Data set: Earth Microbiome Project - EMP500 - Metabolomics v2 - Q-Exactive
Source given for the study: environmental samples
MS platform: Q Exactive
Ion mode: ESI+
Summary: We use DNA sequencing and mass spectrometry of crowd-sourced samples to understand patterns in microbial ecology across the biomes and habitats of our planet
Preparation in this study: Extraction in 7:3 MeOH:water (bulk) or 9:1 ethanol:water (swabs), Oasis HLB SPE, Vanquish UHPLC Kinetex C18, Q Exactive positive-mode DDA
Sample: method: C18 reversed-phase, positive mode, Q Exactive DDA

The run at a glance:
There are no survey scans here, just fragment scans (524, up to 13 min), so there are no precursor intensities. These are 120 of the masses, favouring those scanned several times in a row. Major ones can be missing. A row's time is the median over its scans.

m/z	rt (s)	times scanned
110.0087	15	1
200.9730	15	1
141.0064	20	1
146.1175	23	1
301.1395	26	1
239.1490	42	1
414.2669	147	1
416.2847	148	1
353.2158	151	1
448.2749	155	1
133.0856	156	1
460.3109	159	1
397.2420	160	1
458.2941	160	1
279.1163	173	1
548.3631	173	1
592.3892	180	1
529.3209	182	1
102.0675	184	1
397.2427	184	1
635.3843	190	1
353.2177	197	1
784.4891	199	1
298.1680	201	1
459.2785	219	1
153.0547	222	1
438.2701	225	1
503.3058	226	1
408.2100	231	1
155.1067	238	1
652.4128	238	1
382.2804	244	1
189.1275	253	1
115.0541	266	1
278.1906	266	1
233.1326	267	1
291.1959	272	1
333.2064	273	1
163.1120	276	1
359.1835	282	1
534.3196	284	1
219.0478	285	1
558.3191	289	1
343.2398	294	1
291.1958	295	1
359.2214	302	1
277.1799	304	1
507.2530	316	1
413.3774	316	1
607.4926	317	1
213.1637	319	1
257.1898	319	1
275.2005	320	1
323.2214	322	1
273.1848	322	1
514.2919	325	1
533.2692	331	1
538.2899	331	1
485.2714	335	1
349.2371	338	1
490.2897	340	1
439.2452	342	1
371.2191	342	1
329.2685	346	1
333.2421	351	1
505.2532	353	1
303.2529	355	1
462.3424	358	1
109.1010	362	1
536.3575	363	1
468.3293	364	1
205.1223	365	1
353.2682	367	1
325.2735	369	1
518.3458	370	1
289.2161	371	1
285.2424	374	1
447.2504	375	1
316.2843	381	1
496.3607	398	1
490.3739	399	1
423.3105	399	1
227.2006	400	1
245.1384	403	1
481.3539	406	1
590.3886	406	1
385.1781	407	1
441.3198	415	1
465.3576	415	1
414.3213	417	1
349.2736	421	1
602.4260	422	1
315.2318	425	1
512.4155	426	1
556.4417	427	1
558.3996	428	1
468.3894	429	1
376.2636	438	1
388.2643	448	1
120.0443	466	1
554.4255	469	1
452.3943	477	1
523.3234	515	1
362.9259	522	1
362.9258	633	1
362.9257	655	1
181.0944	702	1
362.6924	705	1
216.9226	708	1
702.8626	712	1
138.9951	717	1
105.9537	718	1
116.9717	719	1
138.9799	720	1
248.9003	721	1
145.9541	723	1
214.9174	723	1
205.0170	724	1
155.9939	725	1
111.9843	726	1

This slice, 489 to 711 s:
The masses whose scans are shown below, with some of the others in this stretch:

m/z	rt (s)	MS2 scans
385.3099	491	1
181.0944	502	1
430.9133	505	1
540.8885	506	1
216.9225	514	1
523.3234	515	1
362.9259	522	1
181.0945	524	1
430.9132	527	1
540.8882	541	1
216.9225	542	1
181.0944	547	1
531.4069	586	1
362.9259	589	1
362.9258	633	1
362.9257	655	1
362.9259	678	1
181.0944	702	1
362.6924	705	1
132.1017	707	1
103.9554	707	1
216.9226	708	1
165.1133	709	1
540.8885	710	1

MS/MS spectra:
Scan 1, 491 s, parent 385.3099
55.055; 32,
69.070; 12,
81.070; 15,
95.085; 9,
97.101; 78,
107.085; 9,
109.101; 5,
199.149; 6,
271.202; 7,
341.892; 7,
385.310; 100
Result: The ion is C26H41O2+. Estimated probability 0.99. Class: Steroids and steroid derivatives.
Peak assignments:
  385.310 = precursor
  109.101 = C8H13+
  107.085 = C8H11+
  97.101 = C7H13+
  95.085 = C7H11+
  81.070 = C6H9+
  69.070 = C5H9+
  55.055 = C4H7+

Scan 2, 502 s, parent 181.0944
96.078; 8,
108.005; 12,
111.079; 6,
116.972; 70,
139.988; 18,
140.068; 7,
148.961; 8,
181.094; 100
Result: Tentative composition C7H14N2NaO2+.

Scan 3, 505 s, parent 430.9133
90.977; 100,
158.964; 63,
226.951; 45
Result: Likely salt cluster ion. Estimated probability 0.84.

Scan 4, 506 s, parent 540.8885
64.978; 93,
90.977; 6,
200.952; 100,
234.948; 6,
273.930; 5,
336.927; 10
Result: Likely inorganic or metal-containing ion. Estimated probability 0.80.

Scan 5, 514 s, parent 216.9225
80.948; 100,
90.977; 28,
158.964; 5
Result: Likely salt cluster ion: C2H2O4ClNa4+. Estimated probability 0.97.

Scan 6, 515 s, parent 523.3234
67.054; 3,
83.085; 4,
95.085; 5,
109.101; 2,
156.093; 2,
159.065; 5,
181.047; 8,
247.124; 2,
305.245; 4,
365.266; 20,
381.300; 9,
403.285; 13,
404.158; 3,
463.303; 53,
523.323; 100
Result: Likely formula C27H48O8 ([M+Na]+, ion C27H48NaO8+). Estimated probability 0.99.
Peak assignments:
  523.323 = precursor
  463.303 = C25H44NaO6+
  403.285 = C25H39O4+
  381.300 = C23H41O4+
  365.266 = C20H38NaO4+
  305.245 = C18H34NaO2+
  181.047 = C7H10NaO4+
  159.065 = C7H11O4+
  109.101 = C8H13+
  95.085 = C7H11+
  83.085 = C6H11+
  67.054 = C5H7+

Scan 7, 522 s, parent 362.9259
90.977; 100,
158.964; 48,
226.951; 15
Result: Likely salt cluster ion. Estimated probability 0.94.

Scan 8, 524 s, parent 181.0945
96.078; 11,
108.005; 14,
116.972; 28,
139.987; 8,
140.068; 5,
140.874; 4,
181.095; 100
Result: Tentative composition C7H14N2NaO2+.

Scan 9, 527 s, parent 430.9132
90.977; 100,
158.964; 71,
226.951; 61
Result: Likely salt cluster ion. Estimated probability 0.84.

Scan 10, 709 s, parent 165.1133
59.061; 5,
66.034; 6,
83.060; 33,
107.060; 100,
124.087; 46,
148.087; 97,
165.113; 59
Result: The ion is C8H13N4+. Estimated probability 1.00.
Peak assignments:
  165.113 = precursor
  148.087 = C8H10N3+
  124.087 = C6H10N3+
  107.060 = C6H7N2+
  83.060 = C4H7N2+
  66.034 = C4H4N+
  59.061 = C2H7N2+

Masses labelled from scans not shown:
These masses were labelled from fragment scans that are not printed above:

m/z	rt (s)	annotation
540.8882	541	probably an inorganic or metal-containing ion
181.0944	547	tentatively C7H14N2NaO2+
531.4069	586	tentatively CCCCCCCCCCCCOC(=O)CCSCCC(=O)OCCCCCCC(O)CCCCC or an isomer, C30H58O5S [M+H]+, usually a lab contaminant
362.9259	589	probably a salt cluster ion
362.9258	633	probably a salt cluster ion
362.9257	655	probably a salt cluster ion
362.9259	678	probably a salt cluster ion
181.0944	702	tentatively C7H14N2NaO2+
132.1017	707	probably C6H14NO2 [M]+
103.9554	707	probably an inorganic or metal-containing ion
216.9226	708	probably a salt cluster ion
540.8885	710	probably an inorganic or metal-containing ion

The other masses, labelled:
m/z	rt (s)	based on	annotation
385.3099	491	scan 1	C26H41O2+
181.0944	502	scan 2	tentatively C7H14N2NaO2+
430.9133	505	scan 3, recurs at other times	probably a salt cluster ion (perhaps background, or a peak's tail)
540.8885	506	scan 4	probably an inorganic or metal-containing ion
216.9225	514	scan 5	probably a salt cluster ion
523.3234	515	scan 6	probably C27H48O8 [M+Na]+
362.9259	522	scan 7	probably a salt cluster ion
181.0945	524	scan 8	tentatively C7H14N2NaO2+
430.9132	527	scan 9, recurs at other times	probably a salt cluster ion (perhaps background, or a peak's tail)
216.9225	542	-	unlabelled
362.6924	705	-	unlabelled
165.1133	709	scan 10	C8H13N4+